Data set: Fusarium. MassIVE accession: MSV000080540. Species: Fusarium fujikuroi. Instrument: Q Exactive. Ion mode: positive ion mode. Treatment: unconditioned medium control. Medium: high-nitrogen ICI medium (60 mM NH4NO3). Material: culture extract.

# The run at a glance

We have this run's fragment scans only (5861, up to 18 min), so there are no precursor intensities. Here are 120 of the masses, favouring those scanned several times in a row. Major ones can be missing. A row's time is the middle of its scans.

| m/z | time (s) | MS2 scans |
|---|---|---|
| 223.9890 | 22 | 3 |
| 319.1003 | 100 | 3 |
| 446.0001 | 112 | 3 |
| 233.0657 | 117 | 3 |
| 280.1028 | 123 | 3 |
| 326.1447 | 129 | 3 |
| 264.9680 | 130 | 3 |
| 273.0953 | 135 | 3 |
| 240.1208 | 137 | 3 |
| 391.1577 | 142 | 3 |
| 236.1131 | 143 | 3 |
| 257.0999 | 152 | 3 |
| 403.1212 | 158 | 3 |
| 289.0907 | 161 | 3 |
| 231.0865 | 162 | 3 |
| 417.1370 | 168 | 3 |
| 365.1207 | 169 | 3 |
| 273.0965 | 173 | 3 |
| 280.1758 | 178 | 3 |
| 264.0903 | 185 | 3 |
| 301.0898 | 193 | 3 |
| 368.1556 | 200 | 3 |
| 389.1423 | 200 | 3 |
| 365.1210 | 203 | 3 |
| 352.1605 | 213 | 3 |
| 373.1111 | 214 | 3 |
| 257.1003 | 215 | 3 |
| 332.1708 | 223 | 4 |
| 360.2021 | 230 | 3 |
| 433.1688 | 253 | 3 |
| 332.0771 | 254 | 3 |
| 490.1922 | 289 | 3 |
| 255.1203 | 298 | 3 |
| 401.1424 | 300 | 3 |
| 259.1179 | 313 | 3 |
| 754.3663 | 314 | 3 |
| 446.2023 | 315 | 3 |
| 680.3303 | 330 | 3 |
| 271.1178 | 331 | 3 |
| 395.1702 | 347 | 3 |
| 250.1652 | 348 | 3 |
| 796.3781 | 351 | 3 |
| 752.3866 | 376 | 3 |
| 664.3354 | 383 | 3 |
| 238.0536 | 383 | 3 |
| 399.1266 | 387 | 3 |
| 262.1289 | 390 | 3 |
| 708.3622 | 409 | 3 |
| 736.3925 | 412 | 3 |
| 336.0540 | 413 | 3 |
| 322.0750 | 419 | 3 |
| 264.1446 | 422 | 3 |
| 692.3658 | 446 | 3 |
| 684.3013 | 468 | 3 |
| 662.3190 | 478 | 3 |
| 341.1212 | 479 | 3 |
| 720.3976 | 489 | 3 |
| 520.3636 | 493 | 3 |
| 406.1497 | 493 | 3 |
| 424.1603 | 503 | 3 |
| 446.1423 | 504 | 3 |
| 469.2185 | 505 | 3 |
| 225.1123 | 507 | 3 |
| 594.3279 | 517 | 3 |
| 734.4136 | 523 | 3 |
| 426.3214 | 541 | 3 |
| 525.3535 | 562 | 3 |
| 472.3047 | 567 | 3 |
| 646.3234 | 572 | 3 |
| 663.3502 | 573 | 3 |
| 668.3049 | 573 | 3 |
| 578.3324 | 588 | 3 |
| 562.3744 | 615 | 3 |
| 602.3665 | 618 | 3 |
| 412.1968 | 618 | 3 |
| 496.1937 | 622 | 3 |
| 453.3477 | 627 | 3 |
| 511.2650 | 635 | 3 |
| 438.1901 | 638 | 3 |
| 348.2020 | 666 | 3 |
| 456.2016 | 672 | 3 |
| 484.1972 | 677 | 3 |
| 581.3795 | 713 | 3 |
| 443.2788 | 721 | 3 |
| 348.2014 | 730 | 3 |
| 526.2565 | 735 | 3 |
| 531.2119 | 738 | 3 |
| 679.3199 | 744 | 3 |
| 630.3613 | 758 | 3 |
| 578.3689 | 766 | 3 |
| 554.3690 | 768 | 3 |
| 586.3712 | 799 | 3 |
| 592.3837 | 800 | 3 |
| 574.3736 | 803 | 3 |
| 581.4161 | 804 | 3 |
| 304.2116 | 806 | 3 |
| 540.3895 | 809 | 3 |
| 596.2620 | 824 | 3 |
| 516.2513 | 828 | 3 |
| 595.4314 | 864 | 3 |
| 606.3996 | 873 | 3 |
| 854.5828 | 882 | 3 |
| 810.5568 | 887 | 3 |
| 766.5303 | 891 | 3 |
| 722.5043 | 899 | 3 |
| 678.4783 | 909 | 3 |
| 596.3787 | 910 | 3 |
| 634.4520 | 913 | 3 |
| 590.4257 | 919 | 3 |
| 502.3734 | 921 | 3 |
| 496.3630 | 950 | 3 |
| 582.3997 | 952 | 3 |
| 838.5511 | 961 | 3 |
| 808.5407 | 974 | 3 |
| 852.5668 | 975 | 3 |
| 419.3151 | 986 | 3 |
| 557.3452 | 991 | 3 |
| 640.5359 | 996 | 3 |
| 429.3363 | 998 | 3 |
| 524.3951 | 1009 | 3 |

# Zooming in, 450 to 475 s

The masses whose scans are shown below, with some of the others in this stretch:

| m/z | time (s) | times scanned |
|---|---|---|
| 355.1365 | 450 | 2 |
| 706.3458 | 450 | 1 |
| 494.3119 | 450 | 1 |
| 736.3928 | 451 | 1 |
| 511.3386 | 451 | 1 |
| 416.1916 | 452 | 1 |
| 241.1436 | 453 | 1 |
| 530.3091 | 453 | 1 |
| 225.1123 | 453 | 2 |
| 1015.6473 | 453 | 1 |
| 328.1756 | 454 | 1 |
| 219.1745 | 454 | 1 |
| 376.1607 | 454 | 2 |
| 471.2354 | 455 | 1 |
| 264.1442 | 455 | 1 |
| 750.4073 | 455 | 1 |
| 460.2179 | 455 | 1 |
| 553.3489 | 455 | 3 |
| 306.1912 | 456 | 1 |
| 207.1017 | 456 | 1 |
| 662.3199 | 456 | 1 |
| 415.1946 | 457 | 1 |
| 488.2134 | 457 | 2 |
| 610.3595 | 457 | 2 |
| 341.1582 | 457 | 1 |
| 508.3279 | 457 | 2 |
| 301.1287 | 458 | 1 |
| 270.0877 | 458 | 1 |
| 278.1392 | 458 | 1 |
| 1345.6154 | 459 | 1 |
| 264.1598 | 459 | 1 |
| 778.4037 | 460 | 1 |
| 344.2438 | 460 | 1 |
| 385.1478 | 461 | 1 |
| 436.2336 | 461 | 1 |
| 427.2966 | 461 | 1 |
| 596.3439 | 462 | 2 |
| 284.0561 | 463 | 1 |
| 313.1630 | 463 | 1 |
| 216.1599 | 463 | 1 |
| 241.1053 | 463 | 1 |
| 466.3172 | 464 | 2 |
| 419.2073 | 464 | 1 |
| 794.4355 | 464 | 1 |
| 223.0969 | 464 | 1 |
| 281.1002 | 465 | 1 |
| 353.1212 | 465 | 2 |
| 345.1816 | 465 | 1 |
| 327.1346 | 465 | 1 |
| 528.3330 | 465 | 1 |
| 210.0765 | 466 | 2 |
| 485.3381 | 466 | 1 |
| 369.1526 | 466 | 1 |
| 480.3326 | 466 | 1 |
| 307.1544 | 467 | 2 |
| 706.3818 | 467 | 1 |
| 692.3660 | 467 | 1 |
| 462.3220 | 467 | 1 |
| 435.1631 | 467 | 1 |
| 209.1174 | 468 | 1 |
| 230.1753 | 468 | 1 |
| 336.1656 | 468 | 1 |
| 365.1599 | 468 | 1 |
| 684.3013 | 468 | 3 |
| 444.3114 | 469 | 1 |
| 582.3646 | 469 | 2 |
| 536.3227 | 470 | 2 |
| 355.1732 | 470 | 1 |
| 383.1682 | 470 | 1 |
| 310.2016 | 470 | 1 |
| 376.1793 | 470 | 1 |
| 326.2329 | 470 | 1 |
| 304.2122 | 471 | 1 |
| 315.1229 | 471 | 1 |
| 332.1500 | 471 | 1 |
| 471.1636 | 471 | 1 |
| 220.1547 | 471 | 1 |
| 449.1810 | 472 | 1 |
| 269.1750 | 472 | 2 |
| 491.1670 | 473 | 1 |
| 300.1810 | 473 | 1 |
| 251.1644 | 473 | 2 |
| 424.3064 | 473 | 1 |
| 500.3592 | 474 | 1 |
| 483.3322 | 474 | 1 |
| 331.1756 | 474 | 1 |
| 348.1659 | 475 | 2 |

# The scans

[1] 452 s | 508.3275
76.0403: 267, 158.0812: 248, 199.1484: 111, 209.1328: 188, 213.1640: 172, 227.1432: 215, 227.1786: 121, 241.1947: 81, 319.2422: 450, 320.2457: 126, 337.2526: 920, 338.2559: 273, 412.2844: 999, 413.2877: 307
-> Likely formula C28H45NO7 ([M+H]+, ion C28H46NO7+).
Peaks:
- 76.0403 C2H6NO2+
- 158.0812 C7H12NO3+
- 199.1484 C15H19+
- 209.1328 C16H17+
- 213.1640 C16H21+
- 227.1432 C16H19O+
- 241.1947 C18H25+
- 412.2844 C26H38NO3+

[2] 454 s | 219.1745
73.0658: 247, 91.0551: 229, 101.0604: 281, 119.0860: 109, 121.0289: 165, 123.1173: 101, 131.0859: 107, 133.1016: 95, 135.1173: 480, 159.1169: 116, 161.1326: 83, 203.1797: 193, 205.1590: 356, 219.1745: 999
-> Ion formula C15H23O+; adduct and structure open.
Peaks:
- 73.0658 C4H9O+
- 91.0551 C7H7+
- 119.0860 C9H11+
- 123.1173 C9H15+ (C6H8O lost)
- 131.0859 C10H11+ (C5H12O lost)
- 133.1016 C10H13+ (C5H10O lost)
- 135.1173 C10H15+ (C5H8O lost)
- 159.1169 C12H15+ (C3H8O lost)
- 161.1326 C12H17+ (C3H6O lost)
- 205.1590 C14H21O+ (CH2 lost)
- 219.1745 C15H23O+ (precursor)
Possible structures for C15H24O2 [M+H-H2O]+ (probability):
- 2,6-di-tert-butyl-4-methoxyphenol, COc1cc(C(C)(C)C)c(O)c(C(C)(C)C)c1 (0.12)
- 3,5-Di-tert-butyl-4-hydroxybenzyl alcohol, CC(C)(C)c1cc(CO)cc(C(C)(C)C)c1O (0.10)
- not listed (0.78)

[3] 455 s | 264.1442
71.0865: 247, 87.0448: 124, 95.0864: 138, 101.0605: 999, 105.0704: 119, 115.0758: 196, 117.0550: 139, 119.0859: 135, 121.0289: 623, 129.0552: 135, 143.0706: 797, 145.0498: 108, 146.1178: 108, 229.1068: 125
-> Likely formula C11H18O6 ([M+NH4]+, ion C11H22NO6+).
Peaks:
- 71.0865 C5H11+
- 87.0448 C4H7O2+
- 95.0864 C7H11+
- 101.0605 C5H9O2+
- 105.0704 C8H9+
- 115.0758 C6H11O2+
- 117.0550 C5H9O3+
- 119.0859 C9H11+
- 121.0289 C7H5O2+
- 129.0552 C6H9O3+
- 145.0498 C6H9O4+
- 229.1068 C11H17O5+ (H2O + NH3 lost)

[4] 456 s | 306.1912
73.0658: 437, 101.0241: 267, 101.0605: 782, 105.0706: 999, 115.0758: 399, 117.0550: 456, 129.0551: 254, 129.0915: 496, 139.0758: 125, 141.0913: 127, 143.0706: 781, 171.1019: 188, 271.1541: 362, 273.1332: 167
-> Likely formula C14H24O6 ([M+NH4]+, ion C14H28NO6+).
Peaks:
- 73.0658 C4H9O+
- 101.0241 C4H5O3+
- 101.0605 C5H9O2+
- 105.0706 C8H9+
- 115.0758 C6H11O2+
- 117.0550 C5H9O3+
- 129.0551 C6H9O3+
- 129.0915 C7H13O2+
- 139.0758 C8H11O2+
- 141.0913 C8H13O2+
- 171.1019 C9H15O3+
- 271.1541 C14H23O5+ (H2O + NH3 lost)

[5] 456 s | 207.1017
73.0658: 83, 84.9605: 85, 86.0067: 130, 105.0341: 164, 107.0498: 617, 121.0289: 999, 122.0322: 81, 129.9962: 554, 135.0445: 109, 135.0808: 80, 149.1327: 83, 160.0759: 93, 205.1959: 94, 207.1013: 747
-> Ion formula C12H15O3+; adduct and structure open.
Peaks:
- 73.0658 C4H9O+
- 105.0341 C7H5O+
- 107.0498 C7H7O+
- 121.0289 C7H5O2+ (C5H10O lost)
- 135.0445 C8H7O2+ (C4H8O lost)
- 135.0808 C9H11O+ (C3H4O2 lost)
- 207.1013 C12H15O3+ (precursor)

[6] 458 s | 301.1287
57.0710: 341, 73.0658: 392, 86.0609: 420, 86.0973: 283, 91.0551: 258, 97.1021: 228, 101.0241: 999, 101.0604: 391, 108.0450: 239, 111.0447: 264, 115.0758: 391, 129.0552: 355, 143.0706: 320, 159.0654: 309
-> Small ions: 129.0552 C6H9O3+, 115.0758 C6H11O2+, 111.0447 C6H7O2+, 108.0450 C6H6NO+, 101.0604 C5H9O2+, 101.0241 C4H5O3+, 97.1021 C7H13+, 91.0551 C7H7+, 86.0973 C5H12N+, 86.0609 C4H8NO+. No formula scored well. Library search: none.

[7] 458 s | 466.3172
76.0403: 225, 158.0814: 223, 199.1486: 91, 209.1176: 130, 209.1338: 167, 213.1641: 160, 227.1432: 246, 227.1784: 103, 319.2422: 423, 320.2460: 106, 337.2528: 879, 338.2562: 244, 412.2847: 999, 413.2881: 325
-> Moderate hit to glycocholic acid, CC(CCC(=O)NCC(=O)O)C1CCC2C3C(O)CC4CC(O)CCC4(C)C3CC(O)C12C; C26H43NO6 as [M+H]+. The formula is firmer than the structure.
Peaks:
- 76.0403 C2H6NO2+
- 158.0814 C7H12NO3+
- 199.1486 C15H19+
- 209.1338 C16H17+
- 213.1641 C16H21+
- 227.1432 C16H19O+
- 319.2422 C24H31+
- 337.2528 C24H33O+
- 412.2847 C26H38NO3+ (3 H2O lost)

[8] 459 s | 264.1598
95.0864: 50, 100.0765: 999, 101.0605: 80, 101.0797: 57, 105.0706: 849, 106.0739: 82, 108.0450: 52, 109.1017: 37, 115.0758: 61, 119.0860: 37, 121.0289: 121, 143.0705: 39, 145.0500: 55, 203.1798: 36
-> Likely formula C15H21NO3 ([M+H]+, ion C15H22NO3+).
Peaks:
- 95.0864 C7H11+
- 100.0765 C5H10NO+
- 101.0605 C5H9O2+
- 105.0706 C8H9+
- 108.0450 C6H6NO+
- 115.0758 C6H11O2+
- 121.0289 C7H5O2+

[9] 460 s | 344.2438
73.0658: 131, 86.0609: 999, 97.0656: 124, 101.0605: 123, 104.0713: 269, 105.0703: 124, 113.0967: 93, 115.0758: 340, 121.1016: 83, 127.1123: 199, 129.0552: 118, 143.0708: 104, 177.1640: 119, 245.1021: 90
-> Likely formula C18H33NO5 ([M+H]+, ion C18H34NO5+). Class: Carboxylic acids and derivatives.
Peaks:
- 73.0658 C4H9O+
- 86.0609 C4H8NO+
- 97.0656 C6H9O+
- 101.0605 C5H9O2+
- 104.0713 C4H10NO2+
- 105.0703 C8H9+
- 113.0967 C7H13O+
- 115.0758 C6H11O2+
- 121.1016 C9H13+
- 127.1123 C8H15O+
- 129.0552 C6H9O3+
- 177.1640 C13H21+
Possible structures for C18H33NO5 [M+H]+ (probability):
- O=C(O)CCCCCCCCCCCCC(=O)NCCCC(=O)O (in silico) (0.16)
- not listed (0.84)

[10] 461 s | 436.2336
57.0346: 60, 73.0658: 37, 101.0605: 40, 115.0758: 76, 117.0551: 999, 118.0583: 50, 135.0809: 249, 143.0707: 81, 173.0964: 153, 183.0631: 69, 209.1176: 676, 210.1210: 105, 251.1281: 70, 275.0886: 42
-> Likely formula C23H30O7 ([M+NH4]+, ion C23H34NO7+).
Peaks:
- 101.0605 C5H9O2+
- 115.0758 C6H11O2+
- 117.0551 C5H9O3+
- 135.0809 C9H11O+
- 173.0964 C12H13O+
- 209.1176 C12H17O3+
- 251.1281 C14H19O4+
Possible structures for C23H30O7 [M+NH4]+ (probability):
- CC(=O)OCC(O)COc1ccc(C(C)(C)c2ccc(OCC(O)CO)cc2)cc1 (in silico) (0.20)
- CC(=O)OC(CO)COc1ccc(C(C)(C)c2ccc(OCC(O)CO)cc2)cc1 (in silico) (0.04)
- not listed (0.76)

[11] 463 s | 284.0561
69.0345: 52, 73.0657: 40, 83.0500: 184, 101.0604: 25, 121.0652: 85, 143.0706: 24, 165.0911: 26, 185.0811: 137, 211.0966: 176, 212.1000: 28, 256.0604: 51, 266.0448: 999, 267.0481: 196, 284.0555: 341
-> Tentative formulas, best first: C15H10NO5+, score 0.72. The first would be C15H9NO5 as [M+H]+. Assuming C15H10NO5+: fragments: 266.0448 C15H8NO4+, 256.0604 C14H10NO4+. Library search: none.

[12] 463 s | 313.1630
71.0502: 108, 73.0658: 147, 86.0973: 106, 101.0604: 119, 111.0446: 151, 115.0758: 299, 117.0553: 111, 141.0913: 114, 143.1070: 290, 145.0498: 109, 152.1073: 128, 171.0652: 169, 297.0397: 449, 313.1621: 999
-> Small ions: 143.1070 C8H15O2+, 141.0913 C8H13O2+, 117.0553 C5H9O3+, 115.0758 C6H11O2+, 111.0446 C6H7O2+, 101.0604 C5H9O2+, 86.0973 C5H12N+. No formula scored well. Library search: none.

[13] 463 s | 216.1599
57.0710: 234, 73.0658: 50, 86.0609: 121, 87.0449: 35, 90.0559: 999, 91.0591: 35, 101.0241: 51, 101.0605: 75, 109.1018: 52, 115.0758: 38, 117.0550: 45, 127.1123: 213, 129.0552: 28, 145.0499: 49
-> Likely formula C11H21NO3 ([M+H]+, ion C11H22NO3+).
Peaks:
- 57.0710 C4H9+
- 73.0658 C4H9O+
- 86.0609 C4H8NO+
- 90.0559 C3H8NO2+
- 101.0241 C4H5O3+
- 101.0605 C5H9O2+
- 109.1018 C8H13+
- 117.0550 C5H9O3+ (C6H13N lost)
- 127.1123 C8H15O+ (C3H7NO2 lost)

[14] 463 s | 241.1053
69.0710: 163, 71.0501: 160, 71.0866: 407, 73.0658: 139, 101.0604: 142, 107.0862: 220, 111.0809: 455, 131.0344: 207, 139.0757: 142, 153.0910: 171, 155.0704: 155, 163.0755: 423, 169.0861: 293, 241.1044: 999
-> Small ions: 111.0809 C7H11O+, 101.0604 C5H9O2+, 73.0658 C4H9O+, 71.0501 C4H7O+. No formula scored well. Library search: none.

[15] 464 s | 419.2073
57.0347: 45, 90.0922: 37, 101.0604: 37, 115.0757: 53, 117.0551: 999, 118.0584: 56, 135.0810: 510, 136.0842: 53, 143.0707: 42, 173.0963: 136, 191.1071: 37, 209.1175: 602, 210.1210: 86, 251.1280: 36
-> Appears at about the same time as scan 10, and together they fit one molecule, C23H30O7, as [M+NH4]+ there and [M+H]+ here. The ion is then C23H31O7+.
Peaks:
- 115.0757 C6H11O2+
- 117.0551 C5H9O3+
- 135.0810 C9H11O+
- 173.0963 C12H13O+
- 209.1175 C12H17O3+
Possible structures for C23H30O7 [M+H]+ (probability):
- CC(=O)OCC(O)COc1ccc(C(C)(C)c2ccc(OCC(O)CO)cc2)cc1 (in silico) (0.14)
- CC(=O)OC(CO)COc1ccc(C(C)(C)c2ccc(OCC(O)CO)cc2)cc1 (in silico) (0.05)
- not listed (0.81)

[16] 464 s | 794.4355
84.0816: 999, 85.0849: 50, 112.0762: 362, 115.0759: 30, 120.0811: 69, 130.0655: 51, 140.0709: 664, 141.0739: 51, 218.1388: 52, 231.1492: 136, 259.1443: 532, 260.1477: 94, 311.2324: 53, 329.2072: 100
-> Small ions: 140.0709 C7H10NO2+, 130.0655 C9H8N+, 120.0811 C8H10N+, 112.0762 C6H10NO+, 84.0816 C5H10N+. No formula scored well. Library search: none.

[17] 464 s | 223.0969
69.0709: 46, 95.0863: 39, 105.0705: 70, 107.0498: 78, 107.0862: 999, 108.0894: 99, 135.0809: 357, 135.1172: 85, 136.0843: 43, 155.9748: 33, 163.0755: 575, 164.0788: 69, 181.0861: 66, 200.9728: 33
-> Likely formula C12H14O4 ([M+H]+, ion C12H15O4+).
Peaks:
- 69.0709 C5H9+
- 105.0705 C8H9+
- 107.0498 C7H7O+
- 107.0862 C8H11+
- 135.0809 C9H11O+ (C3H4O3 lost)
- 135.1172 C10H15+ (C2O4 lost)
- 163.0755 C10H11O2+ (C2H4O2 lost)
- 181.0861 C10H13O3+ (C2H2O lost)

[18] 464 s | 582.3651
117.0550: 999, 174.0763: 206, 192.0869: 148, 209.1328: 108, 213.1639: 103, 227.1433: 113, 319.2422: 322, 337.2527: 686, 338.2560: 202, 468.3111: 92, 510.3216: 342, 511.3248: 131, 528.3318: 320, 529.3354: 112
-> Ion formula probably C31H52NO9+.
Peaks:
- 117.0550 C5H9O3+
- 174.0763 C7H12NO4+
- 192.0869 C7H14NO5+
- 209.1328 C16H17+
- 213.1639 C16H21+
- 227.1433 C16H19O+
- 319.2422 C24H31+
- 468.3111 C29H42NO4+
- 510.3216 C31H44NO5+
- 528.3318 C31H46NO6+ (3 H2O lost)

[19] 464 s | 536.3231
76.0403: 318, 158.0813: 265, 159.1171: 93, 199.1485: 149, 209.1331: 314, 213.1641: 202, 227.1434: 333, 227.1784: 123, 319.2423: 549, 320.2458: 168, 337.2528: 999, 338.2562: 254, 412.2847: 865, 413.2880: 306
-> Small ions: 159.1171 C12H15+, 76.0403 C2H6NO2+. No formula scored well. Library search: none.

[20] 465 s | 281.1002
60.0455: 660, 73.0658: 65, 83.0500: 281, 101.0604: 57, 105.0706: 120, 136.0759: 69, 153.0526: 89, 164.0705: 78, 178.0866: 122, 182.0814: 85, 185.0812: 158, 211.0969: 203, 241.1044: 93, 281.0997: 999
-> Ion formula probably C12H18NaO6+. This scan alone may not settle the call.

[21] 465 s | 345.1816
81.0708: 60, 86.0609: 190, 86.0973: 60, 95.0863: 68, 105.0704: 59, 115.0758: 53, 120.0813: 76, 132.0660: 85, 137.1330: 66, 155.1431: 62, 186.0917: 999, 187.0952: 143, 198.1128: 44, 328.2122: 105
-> Ion formula probably C19H25N2O4+.
Peaks:
- 81.0708 C6H9+
- 86.0609 C4H8NO+
- 86.0973 C5H12N+
- 95.0863 C7H11+
- 105.0704 C8H9+
- 115.0758 C6H11O2+
- 120.0813 C8H10N+
- 132.0660 C5H10NO3+
- 137.1330 C10H17+
- 155.1431 C10H19O+
- 186.0917 C12H12NO+
- 198.1128 C10H16NO3+

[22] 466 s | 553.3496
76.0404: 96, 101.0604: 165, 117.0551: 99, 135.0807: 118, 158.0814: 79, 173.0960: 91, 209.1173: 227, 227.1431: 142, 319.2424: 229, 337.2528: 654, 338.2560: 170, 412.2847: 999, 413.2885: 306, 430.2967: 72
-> Ion formula probably C29H49N2O8+.
Peaks:
- 76.0404 C2H6NO2+
- 101.0604 C5H9O2+
- 117.0551 C5H9O3+
- 135.0807 C9H11O+
- 158.0814 C7H12NO3+
- 173.0960 C12H13O+
- 209.1173 C12H17O3+
- 227.1431 C16H19O+
- 412.2847 C26H38NO3+
- 430.2967 C26H40NO4+

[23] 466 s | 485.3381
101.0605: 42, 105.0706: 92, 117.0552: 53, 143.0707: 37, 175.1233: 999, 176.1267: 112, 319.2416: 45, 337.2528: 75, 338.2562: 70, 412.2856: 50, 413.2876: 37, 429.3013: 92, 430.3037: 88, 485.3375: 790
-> Small ions: 117.0552 C5H9O3+, 105.0706 C8H9+. Tentative formulas, best first: C29H45N2O4+, score 0.19. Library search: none.

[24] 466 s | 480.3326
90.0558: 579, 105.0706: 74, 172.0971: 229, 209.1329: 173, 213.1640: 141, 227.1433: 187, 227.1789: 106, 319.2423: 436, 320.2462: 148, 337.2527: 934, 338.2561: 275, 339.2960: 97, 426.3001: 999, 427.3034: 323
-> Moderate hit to Ala-CA, CC(NC(=O)CCC(C)C1CCC2C3C(O)CC4CC(O)CCC4(C)C3CC(O)C12C)C(=O)O; C27H45NO6 as [M+H]+. The formula is firmer than the structure.
Peaks:
- 90.0558 C3H8NO2+
- 105.0706 C8H9+
- 172.0971 C8H14NO3+
- 209.1329 C16H17+
- 213.1640 C16H21+
- 227.1433 C16H19O+
- 227.1789 C17H23+
- 319.2423 C24H31+
- 337.2527 C24H33O+
- 426.3001 C27H40NO3+ (3 H2O lost)

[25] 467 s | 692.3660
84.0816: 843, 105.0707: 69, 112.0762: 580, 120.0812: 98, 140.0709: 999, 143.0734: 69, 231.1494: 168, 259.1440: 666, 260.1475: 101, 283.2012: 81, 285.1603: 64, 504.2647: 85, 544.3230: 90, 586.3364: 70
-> Small ions: 140.0709 C7H10NO2+, 120.0812 C8H10N+, 112.0762 C6H10NO+, 105.0707 C8H9+, 84.0816 C5H10N+. No formula scored well. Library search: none.

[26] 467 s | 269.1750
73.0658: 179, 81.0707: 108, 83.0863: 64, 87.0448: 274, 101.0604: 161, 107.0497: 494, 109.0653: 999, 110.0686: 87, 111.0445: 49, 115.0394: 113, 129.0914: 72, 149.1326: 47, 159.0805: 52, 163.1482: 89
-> Likely formula C15H24O4 ([M+H]+, ion C15H25O4+).
Peaks:
- 73.0658 C4H9O+
- 81.0707 C6H9+
- 83.0863 C6H11+
- 87.0448 C4H7O2+
- 101.0604 C5H9O2+
- 107.0497 C7H7O+
- 109.0653 C7H9O+
- 111.0445 C6H7O2+
- 115.0394 C5H7O3+
- 129.0914 C7H13O2+
- 149.1326 C11H17+
- 163.1482 C12H19+

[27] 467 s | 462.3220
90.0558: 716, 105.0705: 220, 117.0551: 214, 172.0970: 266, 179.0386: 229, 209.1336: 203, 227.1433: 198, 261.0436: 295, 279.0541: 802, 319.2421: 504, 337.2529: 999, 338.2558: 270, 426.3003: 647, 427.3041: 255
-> Ion formula C27H44NO5+; adduct and structure open.
Peaks:
- 90.0558 C3H8NO2+
- 105.0705 C8H9+
- 117.0551 C5H9O3+
- 172.0970 C8H14NO3+
- 209.1336 C16H17+
- 227.1433 C16H19O+
- 319.2421 C24H31+
- 337.2529 C24H33O+
- 426.3003 C27H40NO3+ (2 H2O lost)

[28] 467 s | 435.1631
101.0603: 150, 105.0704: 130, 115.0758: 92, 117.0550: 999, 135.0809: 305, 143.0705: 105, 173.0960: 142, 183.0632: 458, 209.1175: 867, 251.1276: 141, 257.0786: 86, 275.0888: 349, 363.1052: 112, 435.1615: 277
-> Small ions: 135.0809 C9H11O+, 117.0550 C5H9O3+, 115.0758 C6H11O2+, 105.0704 C8H9+, 101.0603 C5H9O2+. Tentative formulas, best first: C20H28NaO9+, score 0.19. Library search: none.

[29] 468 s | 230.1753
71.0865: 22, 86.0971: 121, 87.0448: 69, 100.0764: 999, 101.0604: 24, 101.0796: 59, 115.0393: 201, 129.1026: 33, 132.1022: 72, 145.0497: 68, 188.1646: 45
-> Likely formula C12H23NO3 ([M+H]+, ion C12H24NO3+).
Peaks:
- 86.0971 C5H12N+
- 87.0448 C4H7O2+
- 100.0764 C5H10NO+
- 115.0393 C5H7O3+
- 132.1022 C6H14NO2+ (C6H10O lost)
- 188.1646 C10H22NO2+ (C2H2O lost)

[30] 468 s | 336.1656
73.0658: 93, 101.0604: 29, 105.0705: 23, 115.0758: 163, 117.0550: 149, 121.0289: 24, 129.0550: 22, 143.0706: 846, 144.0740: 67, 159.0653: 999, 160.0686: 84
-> Likely formula C14H22O8 ([M+NH4]+, ion C14H26NO8+).
Peaks:
- 73.0658 C4H9O+
- 115.0758 C6H11O2+
- 117.0550 C5H9O3+
- 159.0653 C7H11O4+

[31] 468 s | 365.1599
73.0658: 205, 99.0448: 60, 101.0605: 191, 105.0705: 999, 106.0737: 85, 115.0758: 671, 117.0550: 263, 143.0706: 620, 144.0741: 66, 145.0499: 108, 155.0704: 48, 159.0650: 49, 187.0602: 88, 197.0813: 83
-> Tentative formulas, best first: C19H25O7+, score 0.56. The first would be C19H24O7 as [M+H]+. Assuming C19H25O7+: peaks explained: 197.0813 C10H13O4+, 187.0602 C8H11O5+, 159.0650 C7H11O4+, 155.0704 C8H11O3+, 145.0499 C6H9O4+, 117.0550 C5H9O3+, 115.0758 C6H11O2+, 105.0705 C8H9+, 101.0605 C5H9O2+, 99.0448 C5H7O2+, 73.0658 C4H9O+. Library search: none.

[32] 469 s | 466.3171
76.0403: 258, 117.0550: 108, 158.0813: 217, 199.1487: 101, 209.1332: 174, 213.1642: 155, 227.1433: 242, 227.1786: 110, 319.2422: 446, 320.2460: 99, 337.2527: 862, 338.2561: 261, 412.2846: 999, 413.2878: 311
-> [M+H]+ of C26H43NO6. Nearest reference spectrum glycocholic acid, CC(CCC(=O)NCC(=O)O)C1CCC2C3C(O)CC4CC(O)CCC4(C)C3CC(O)C12C; the fit is partial, so an isomer is as likely.
Peaks:
- 76.0403 C2H6NO2+
- 158.0813 C7H12NO3+
- 199.1487 C15H19+
- 209.1332 C16H17+
- 213.1642 C16H21+
- 227.1433 C16H19O+
- 319.2422 C24H31+
- 337.2527 C24H33O+
- 412.2846 C26H38NO3+ (3 H2O lost)

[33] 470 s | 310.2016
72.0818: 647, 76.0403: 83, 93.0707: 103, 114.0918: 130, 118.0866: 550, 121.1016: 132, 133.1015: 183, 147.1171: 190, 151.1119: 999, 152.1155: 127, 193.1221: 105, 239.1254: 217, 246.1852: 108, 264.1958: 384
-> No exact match. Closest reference: JA-L-Ile, CCC=CCC1C(=O)CCC1CC(=O)NC(C(=O)O)C(C)CC ([M+H]+ 324.2169), shifted by -14.0157 (-CH2). (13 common, 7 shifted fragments) So [M+H]+ of C17H27NO4. The link is tentative.
Peaks:
- 72.0818 C4H10N+
- 93.0707 C7H9+
- 114.0918 C6H12NO+
- 118.0866 C5H12NO2+
- 121.1016 C9H13+
- 133.1015 C10H13+
- 147.1171 C11H15+
- 151.1119 C10H15O+
- 193.1221 C12H17O2+
- 246.1852 C16H24NO+ (CH2O2 + H2O lost)
- 264.1958 C16H26NO2+ (CH2O2 lost)

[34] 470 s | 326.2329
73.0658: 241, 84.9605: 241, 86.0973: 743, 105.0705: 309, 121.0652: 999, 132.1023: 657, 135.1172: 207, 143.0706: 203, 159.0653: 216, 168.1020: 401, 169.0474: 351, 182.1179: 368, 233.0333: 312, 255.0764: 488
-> Likely formula C18H31NO4 ([M+H]+, ion C18H32NO4+). Class: Carboxylic acids and derivatives.
Peaks:
- 73.0658 C4H9O+
- 86.0973 C5H12N+
- 105.0705 C8H9+
- 121.0652 C8H9O+
- 132.1023 C6H14NO2+
- 135.1172 C10H15+
- 159.0653 C7H11O4+
- 168.1020 C9H14NO2+
- 182.1179 C10H16NO2+

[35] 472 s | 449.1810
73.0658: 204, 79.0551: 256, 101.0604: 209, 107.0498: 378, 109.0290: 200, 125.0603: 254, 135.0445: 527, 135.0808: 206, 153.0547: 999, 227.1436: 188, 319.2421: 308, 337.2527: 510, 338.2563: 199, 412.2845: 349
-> Small ions: 135.0808 C9H11O+, 125.0603 C7H9O2+, 109.0290 C6H5O2+, 107.0498 C7H7O+, 101.0604 C5H9O2+, 79.0551 C6H7+. No formula scored well. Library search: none.

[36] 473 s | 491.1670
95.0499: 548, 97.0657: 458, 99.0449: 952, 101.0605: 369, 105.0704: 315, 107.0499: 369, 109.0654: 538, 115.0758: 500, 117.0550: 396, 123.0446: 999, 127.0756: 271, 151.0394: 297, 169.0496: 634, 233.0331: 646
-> Small ions: 127.0756 C7H11O2+, 123.0446 C7H7O2+, 117.0550 C5H9O3+, 115.0758 C6H11O2+, 109.0654 C7H9O+, 107.0499 C7H7O+, 105.0704 C8H9+, 101.0605 C5H9O2+, 99.0449 C5H7O2+, 97.0657 C6H9O+, 95.0499 C6H7O+. Tentative formulas, best first: C23H27N2O10+, score 0.10. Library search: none.

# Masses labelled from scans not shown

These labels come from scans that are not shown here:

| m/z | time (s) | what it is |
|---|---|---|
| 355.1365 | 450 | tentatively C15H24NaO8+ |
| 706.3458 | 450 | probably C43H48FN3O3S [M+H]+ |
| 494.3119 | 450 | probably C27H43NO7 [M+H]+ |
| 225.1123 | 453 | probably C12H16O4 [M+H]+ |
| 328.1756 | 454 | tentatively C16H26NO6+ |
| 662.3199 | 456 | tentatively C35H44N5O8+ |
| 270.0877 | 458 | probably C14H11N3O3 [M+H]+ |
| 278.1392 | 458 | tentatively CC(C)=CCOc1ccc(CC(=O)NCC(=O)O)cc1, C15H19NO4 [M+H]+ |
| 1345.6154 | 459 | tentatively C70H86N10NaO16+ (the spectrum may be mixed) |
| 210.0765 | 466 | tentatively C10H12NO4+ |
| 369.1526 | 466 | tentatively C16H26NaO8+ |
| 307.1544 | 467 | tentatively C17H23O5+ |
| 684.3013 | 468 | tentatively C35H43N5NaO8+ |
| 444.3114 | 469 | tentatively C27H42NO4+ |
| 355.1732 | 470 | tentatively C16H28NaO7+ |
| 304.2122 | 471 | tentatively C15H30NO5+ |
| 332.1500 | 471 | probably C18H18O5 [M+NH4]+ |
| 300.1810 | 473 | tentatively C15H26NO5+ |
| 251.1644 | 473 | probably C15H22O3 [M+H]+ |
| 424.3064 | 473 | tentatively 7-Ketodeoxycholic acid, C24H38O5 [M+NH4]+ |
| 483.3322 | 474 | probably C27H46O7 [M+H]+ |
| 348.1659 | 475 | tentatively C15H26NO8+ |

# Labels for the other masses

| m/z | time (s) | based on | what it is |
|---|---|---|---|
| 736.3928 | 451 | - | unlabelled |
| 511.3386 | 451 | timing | probably [M+NH4]+ of the molecule that gives 494.3119 (C27H43NO7) |
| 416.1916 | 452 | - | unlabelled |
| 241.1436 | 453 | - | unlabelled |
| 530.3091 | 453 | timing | probably [M+Na]+ of the molecule that gives 508.3279 (C28H45NO7) |
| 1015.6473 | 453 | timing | probably [2M+H]+ of the molecule that gives 508.3279 (C28H45NO7) |
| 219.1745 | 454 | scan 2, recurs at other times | C15H23O+ (perhaps background, or a peak's tail) |
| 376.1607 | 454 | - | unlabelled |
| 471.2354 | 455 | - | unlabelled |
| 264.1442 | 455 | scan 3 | probably C11H18O6 [M+NH4]+ |
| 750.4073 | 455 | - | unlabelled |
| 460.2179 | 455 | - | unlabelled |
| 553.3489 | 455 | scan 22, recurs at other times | tentatively C29H49N2O8+ (perhaps background, or a peak's tail) |
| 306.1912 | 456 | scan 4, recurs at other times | probably C14H24O6 [M+NH4]+ (perhaps background, or a peak's tail) |
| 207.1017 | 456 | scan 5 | C12H15O3+ |
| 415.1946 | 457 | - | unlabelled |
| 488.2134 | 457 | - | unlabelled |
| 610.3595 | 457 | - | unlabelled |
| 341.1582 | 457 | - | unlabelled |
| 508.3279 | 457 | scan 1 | probably C28H45NO7 [M+H]+ |
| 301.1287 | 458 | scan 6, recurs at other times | unlabelled (perhaps background, or a peak's tail) |
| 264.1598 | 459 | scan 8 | probably C15H21NO3 [M+H]+ |
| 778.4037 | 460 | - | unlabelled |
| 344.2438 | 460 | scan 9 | probably C18H33NO5 [M+H]+ |
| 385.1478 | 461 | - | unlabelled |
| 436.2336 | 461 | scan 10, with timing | probably [M+NH4]+ of the molecule that gives 419.2073 (C23H30O7) |
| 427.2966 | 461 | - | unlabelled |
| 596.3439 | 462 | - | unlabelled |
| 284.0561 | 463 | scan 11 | unlabelled |
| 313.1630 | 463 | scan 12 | unlabelled |
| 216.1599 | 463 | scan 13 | probably C11H21NO3 [M+H]+ |
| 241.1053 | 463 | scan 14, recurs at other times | unlabelled (perhaps background, or a peak's tail) |
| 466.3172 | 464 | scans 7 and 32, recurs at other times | tentatively glycocholic acid or an isomer, C26H43NO6 [M+H]+ (perhaps background, or a peak's tail) |
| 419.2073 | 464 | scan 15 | probably C23H30O7 [M+H]+ |
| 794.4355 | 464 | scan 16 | unlabelled |
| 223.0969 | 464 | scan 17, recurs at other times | probably C12H14O4 [M+H]+ (perhaps background, or a peak's tail) |
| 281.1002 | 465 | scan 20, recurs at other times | tentatively C12H18NaO6+ (perhaps background, or a peak's tail) |
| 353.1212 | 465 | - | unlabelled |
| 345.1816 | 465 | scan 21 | tentatively C19H25N2O4+ |
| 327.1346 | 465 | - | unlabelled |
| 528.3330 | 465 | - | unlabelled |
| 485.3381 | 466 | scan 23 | unlabelled |
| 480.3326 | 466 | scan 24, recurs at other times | tentatively Ala-CA or an isomer, C27H45NO6 [M+H]+ (perhaps background, or a peak's tail) |
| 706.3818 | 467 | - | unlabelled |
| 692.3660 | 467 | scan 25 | unlabelled |
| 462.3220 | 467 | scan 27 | C27H44NO5+ |
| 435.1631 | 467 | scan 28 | unlabelled |
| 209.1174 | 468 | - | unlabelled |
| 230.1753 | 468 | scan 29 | probably C12H23NO3 [M+H]+ |
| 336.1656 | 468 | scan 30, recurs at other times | probably C14H22O8 [M+NH4]+ (perhaps background, or a peak's tail) |
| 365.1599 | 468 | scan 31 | unlabelled |
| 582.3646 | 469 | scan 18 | tentatively C31H52NO9+ |
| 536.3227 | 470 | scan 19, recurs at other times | unlabelled (perhaps background, or a peak's tail) |
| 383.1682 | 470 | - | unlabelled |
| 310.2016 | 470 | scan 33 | probably C17H27NO4 [M+H]+ |
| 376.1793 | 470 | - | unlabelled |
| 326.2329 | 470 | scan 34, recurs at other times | probably C18H31NO4 [M+H]+ (perhaps background, or a peak's tail) |
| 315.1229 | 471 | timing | probably [M+H]+ of the molecule that gives 332.1500 (C18H18O5) |
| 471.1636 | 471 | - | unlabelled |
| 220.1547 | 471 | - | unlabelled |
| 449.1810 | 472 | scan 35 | unlabelled |
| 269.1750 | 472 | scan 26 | probably C15H24O4 [M+H]+ |
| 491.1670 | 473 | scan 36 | unlabelled |
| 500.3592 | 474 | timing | probably [M+NH4]+ of the molecule that gives 483.3322 (C27H46O7) |
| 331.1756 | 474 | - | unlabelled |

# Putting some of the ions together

- At 450 s, 2 masses probably come from one molecule, C27H43NO7: 494.3119 [M+H]+ and 511.3386 [M+NH4]+.
- At 457 s, 3 masses probably come from one molecule, C28H45NO7: 508.3279 [M+H]+, 530.3091 [M+Na]+ and 1015.6473 [2M+H]+.
- At 464 s, 2 masses probably come from one molecule, C23H30O7: 419.2073 [M+H]+ and 436.2336 [M+NH4]+.
- At 471 s, 2 masses probably come from one molecule, C18H18O5: 332.1500 [M+NH4]+ and 315.1229 [M+H]+.
- At 474 s, 2 masses probably come from one molecule, C27H46O7: 483.3322 [M+H]+ and 500.3592 [M+NH4]+.